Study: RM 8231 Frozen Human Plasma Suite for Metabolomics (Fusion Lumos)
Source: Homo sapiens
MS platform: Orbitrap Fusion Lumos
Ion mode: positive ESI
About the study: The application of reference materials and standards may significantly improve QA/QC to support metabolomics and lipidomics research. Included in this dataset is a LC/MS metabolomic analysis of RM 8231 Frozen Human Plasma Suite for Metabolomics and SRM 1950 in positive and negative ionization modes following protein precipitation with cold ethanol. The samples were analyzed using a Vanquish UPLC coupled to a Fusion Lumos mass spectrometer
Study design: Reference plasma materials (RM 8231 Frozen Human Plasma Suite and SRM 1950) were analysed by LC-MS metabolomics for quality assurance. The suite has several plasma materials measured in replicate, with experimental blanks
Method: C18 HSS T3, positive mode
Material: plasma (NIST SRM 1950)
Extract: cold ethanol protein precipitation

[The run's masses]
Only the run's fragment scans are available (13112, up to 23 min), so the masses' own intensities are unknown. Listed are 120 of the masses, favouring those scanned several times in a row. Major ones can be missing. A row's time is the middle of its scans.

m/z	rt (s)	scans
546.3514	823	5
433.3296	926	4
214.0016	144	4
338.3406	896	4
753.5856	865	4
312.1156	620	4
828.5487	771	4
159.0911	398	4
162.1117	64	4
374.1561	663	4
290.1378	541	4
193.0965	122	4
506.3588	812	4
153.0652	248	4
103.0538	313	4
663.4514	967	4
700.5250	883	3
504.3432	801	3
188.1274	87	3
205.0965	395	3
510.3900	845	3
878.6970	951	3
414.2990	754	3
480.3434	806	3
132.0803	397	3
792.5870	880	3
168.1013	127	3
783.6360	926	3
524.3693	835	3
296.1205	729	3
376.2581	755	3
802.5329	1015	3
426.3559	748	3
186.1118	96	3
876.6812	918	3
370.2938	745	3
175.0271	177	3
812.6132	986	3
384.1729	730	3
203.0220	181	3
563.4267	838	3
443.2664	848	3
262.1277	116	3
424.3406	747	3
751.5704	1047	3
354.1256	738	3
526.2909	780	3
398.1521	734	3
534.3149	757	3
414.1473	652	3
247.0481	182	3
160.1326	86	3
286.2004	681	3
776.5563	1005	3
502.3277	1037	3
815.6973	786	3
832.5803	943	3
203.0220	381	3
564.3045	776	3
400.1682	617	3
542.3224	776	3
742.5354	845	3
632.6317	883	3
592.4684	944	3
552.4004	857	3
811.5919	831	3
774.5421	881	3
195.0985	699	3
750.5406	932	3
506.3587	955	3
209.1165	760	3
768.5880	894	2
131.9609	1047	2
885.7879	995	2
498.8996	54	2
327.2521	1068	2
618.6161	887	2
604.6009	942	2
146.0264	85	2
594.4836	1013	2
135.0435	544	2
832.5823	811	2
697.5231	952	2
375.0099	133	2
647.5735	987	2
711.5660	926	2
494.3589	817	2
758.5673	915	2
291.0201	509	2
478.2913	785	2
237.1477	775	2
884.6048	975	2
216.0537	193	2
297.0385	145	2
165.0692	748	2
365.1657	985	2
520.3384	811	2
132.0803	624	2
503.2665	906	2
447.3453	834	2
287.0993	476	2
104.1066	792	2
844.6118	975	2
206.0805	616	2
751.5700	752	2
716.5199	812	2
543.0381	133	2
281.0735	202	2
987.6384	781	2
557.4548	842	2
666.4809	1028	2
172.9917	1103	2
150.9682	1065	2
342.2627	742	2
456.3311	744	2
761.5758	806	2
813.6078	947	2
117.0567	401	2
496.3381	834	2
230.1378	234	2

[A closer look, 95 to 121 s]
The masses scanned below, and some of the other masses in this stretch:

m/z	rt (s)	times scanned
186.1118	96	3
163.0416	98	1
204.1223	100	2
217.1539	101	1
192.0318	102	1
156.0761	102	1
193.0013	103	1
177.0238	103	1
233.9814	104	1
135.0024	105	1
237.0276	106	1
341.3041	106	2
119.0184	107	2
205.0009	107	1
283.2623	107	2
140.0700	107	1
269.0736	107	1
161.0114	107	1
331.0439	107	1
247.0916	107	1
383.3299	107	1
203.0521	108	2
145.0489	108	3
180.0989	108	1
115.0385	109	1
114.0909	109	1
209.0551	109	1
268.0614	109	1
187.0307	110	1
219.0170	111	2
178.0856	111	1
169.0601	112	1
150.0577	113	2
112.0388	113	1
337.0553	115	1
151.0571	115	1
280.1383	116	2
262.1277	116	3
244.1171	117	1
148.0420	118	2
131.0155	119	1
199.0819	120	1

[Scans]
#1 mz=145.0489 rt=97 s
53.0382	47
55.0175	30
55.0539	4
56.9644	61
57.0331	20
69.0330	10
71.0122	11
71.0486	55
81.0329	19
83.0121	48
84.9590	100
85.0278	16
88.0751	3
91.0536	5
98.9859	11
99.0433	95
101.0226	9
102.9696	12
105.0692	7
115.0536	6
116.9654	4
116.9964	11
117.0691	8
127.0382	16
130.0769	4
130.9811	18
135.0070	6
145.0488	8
Mass differences fit CH2O2 to 99.0433, C2H4O2 to 85.0278, CH2O2 + H2O to 81.0329, C2H2O3 to 71.0486. Peaks explained: 99.0433 C5H7O2+, 83.0121 C4H3O2+, 71.0486 C4H7O+, 53.0382 C4H5+. The ion is C6H9O4+. Estimated probability 0.99.

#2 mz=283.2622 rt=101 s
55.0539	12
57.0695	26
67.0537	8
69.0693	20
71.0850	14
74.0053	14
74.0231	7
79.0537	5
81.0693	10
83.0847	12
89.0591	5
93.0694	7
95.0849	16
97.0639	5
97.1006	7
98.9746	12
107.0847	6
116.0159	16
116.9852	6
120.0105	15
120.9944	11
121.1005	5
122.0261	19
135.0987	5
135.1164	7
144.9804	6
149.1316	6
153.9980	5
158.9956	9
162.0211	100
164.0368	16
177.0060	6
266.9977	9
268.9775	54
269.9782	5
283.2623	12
Assigned ions: 69.0693 C5H9+, 57.0695 C4H9+. C18H35O2+; most likely C18H34O2 as [M+H]+. No structure assigned. Much of the strong signal is not assigned to this ion.

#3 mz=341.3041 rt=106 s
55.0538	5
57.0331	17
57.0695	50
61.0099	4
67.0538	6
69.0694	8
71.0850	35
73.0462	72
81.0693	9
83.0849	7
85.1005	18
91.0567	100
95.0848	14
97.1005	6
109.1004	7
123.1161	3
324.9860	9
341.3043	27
Assigned ions: 85.1005 C6H13+, 71.0850 C5H11+, 57.0695 C4H9+, 57.0331 C3H5O+. The ion is C21H41O3+. Much of the strong signal is not assigned to this ion.

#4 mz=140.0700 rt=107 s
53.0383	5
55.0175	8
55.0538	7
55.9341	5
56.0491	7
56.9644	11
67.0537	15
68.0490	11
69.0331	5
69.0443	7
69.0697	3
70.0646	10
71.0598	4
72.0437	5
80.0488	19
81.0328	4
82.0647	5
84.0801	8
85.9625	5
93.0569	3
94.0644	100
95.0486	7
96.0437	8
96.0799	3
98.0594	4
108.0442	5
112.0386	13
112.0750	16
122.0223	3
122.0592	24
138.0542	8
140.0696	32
Fragment formulas: 122.0592 C7H8NO+, 112.0750 C6H10NO+, 112.0386 C5H6NO2+, 94.0644 C6H8N+, 80.0488 C5H6N+, 67.0537 C5H7+. The ion is C7H10NO2+. Estimated probability 1.00.
Ranked candidates:
  7% deferiprone, Cc1c(O)c(=O)ccn1C as [M+H]+
  6% 5-(hydroxymethyl)-1-methylpyrrole-2-carbaldehyde, Cn1c(C=O)ccc1CO as [M+H]+
  3% 1,4-dimethylpyridin-1-ium-2,3-diol, Cc1cc[n+](C)c(O)c1O as [M+H]+
  84% something else

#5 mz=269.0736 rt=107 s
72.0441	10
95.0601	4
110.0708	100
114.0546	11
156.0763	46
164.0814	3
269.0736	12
The ion is C9H14N2NaO6+. This ion alone may not settle the call.

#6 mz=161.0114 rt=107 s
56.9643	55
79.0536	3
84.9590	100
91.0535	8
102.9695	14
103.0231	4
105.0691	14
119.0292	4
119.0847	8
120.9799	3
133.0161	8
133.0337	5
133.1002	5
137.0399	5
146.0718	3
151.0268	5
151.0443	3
Reads as metal adduct ion. Estimated probability 0.68.

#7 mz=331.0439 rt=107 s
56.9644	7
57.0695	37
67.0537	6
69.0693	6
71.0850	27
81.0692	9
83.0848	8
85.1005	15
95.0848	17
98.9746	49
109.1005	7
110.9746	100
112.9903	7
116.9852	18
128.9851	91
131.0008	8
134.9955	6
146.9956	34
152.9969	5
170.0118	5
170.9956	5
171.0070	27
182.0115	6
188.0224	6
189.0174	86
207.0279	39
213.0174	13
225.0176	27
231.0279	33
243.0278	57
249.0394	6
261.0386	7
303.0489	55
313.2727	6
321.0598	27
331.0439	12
Mass differences fit CO to 303.0489. Small ions: 95.0848 C7H11+, 85.1005 C6H13+, 81.0692 C6H9+, 71.0850 C5H11+, 57.0695 C4H9+.

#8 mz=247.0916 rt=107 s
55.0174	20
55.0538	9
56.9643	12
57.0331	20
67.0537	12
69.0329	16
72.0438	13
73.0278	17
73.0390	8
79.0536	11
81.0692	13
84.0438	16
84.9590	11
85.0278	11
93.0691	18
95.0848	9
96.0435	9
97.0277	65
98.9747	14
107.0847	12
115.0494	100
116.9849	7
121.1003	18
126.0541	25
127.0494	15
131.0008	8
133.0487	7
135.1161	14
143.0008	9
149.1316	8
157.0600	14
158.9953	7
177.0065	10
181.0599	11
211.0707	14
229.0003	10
Mass differences fit 2 H2O to 211.0707, C5H8O4 to 115.0494. Fragments: 126.0541 C6H8NO2+, 115.0494 C4H7N2O2+, 97.0277 C5H5O2+, 93.0691 C7H9+, 57.0331 C3H5O+, 55.0174 C3H3O+. Likely 5,6-Dihydrouridine, O=C1CCN(C2OC(CO)C(O)C2O)C(=O)N1 (C9H14N2O6, [M+H]+). Estimated probability 0.76.
Ranked candidates for C9H14N2O6 [M+H]+:
  76% 5,6-Dihydrouridine, O=C1CCN(C2OC(CO)C(O)C2O)C(=O)N1
  24% something else

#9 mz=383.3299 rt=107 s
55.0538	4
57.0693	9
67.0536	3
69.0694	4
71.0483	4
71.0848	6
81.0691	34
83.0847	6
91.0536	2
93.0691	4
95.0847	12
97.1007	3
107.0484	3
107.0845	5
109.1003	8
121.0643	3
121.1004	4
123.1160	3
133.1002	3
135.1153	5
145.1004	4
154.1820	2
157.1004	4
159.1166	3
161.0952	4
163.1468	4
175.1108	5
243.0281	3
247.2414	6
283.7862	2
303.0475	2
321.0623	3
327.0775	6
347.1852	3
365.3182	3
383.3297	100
Fragment formulas: 109.1003 C8H13+, 95.0847 C7H11+, 83.0847 C6H11+, 81.0691 C6H9+, 71.0848 C5H11+, 57.0693 C4H9+. [M+H]+ of C27H42O; a weak lead is 3,5-cholestadien-7-one, CC(C)CCCC(C)C1CCC2C3C(=O)C=C4C=CCCC4(C)C3CCC12C or something close to it. Estimated probability 0.51. Class: Steroids and steroid derivatives.
Ranked candidates for C27H42O [M+H]+:
  41% 3,5-cholestadien-7-one, CC(C)CCCC(C)C1CCC2C3C(=O)C=C4C=CCCC4(C)C3CCC12C
  20% CC(C)CCCC(C)C1CCC2C3=CC=C4CC(=O)CCC4(C)C3CCC21C
  6% CC(C)CCCC(C)C1CCC2C3=CC(=O)C4CC=CCC4(C)C3CCC21C
  33% something else

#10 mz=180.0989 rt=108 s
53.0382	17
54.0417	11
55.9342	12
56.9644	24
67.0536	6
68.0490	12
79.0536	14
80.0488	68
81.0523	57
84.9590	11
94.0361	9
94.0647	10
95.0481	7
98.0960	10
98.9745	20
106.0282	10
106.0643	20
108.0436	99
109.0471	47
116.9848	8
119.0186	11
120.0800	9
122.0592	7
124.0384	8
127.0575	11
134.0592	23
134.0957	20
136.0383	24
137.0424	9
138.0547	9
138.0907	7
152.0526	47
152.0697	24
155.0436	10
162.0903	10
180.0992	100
Ion formula probably C8H15NNaO2+. This ion alone may not settle the call.

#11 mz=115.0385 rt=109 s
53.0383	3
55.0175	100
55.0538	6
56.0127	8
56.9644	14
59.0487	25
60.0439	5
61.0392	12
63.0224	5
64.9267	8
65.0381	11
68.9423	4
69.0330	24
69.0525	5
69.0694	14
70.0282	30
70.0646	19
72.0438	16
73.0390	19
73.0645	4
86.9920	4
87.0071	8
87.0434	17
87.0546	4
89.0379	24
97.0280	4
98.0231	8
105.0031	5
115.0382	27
Mass differences fit CO to 87.0434, CH2O2 to 69.0330, C2H4O2 to 55.0175. Small ions: 73.0390 C2H5N2O+, 70.0282 C3H4NO+, 69.0330 C4H5O+, 59.0487 C3H7O+, 55.0175 C3H3O+.

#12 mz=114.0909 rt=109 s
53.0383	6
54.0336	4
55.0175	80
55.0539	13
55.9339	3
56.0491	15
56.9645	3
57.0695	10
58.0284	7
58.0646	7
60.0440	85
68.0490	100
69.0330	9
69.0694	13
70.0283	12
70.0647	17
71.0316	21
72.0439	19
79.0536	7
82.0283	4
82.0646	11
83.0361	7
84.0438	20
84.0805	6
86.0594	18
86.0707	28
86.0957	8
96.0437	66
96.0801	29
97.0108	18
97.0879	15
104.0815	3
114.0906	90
Mass differences fit H2O to 96.0801, C3H6 to 72.0439, C2H6O to 68.0490, C3H9N to 55.0175. Assigned product ions: 96.0801 C6H10N+, 68.0490 C4H6N+, 60.0440 C2H6NO+, 55.0175 C3H3O+. C6H12NO+; most likely C6H11NO as [M+H]+. No structure assigned. Estimated probability 0.75.

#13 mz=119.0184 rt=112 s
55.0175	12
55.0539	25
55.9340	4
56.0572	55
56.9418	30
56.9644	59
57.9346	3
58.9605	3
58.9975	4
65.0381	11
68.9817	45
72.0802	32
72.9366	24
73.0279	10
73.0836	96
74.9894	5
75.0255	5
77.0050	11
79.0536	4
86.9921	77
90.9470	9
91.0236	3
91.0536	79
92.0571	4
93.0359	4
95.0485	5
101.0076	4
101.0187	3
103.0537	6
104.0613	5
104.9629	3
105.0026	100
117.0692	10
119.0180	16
Likely magnesium adduct ion: MgC2H7O4+. Estimated probability 0.87.

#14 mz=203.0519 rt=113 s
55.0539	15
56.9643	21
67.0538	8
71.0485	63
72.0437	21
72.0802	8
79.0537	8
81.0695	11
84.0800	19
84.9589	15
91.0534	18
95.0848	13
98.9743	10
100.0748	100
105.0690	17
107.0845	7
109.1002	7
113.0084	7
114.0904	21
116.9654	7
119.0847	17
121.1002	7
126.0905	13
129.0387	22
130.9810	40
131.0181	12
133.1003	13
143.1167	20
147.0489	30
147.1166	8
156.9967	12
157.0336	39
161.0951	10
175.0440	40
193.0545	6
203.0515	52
Small ions: 105.0690 C8H9+, 91.0534 C7H7+, 79.0537 C6H7+, 72.0437 C3H6NO+, 71.0485 C4H7O+. Often a marker: 91.0534 (benzyl or tropylium); isomers are possible.

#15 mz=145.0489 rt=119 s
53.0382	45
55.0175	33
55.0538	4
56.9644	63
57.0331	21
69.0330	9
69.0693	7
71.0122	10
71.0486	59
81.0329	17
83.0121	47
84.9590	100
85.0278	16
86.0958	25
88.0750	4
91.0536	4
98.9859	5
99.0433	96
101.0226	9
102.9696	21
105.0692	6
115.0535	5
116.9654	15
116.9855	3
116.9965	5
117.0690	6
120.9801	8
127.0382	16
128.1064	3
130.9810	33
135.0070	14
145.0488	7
Mass differences fit CH2O2 to 99.0433, C2H4O2 to 85.0278, CH2O2 + H2O to 81.0329, C2H2O3 to 71.0486. Small ions: 99.0433 C5H7O2+, 83.0121 C4H3O2+, 71.0486 C4H7O+, 55.0175 C3H3O+, 53.0382 C4H5+.

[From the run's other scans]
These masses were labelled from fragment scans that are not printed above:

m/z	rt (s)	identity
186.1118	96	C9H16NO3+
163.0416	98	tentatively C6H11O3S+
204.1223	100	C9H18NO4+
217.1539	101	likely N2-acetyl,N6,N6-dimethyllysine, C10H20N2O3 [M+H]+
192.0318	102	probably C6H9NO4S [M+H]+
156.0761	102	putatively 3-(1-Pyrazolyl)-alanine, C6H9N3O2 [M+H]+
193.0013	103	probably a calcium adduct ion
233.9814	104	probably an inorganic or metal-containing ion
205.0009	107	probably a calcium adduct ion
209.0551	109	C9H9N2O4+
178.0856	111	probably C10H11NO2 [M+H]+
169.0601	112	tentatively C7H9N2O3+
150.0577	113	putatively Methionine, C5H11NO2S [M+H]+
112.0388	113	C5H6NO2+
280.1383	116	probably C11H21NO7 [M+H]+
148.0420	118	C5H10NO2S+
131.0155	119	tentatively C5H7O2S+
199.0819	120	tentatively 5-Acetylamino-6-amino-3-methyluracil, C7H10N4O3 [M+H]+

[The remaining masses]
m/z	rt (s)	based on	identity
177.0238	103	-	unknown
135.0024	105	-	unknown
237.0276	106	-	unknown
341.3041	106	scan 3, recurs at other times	probably C21H41O3+ (the spectrum may be mixed) (perhaps background, or a peak's tail)
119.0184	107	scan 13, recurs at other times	probably a magnesium adduct ion (perhaps background, or a peak's tail)
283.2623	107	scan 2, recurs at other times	probably C18H34O2 [M+H]+ (the spectrum may be mixed) (perhaps background, or a peak's tail)
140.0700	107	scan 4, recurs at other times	C7H10NO2+ (perhaps background, or a peak's tail)
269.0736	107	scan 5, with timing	probably [M+Na]+ of the molecule that gives 247.0916 (likely 5,6-Dihydrouridine)
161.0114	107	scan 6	probably a metal adduct ion
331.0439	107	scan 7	unknown
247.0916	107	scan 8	likely 5,6-Dihydrouridine, C9H14N2O6 [M+H]+
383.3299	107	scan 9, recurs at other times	tentatively 3,5-cholestadien-7-one or an isomer, C27H42O [M+H]+ (perhaps background, or a peak's tail)
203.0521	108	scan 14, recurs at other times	unknown (perhaps background, or a peak's tail)
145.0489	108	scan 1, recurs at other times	C6H9O4+ (perhaps background, or a peak's tail)
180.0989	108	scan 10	tentatively C8H15NNaO2+
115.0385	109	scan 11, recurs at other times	unknown (perhaps background, or a peak's tail)
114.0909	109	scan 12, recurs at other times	probably C6H11NO [M+H]+ (perhaps background, or a peak's tail)
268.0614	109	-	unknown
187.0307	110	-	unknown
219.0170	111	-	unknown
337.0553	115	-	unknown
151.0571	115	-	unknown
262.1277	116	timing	probably [M+H-H2O]+ of the molecule that gives 280.1383 (C11H21NO7)
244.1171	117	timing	probably [M+H-2H2O]+ of the molecule that gives 280.1383 (C11H21NO7)

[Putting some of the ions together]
- At 107 s, 2 masses probably come from one molecule, likely 5,6-Dihydrouridine (C9H14N2O6): 247.0916 [M+H]+ and 269.0736 [M+Na]+.
- At 116 s, 3 masses probably come from one molecule, C11H21NO7: 280.1383 [M+H]+, 262.1277 [M+H-H2O]+ and 244.1171 [M+H-2H2O]+.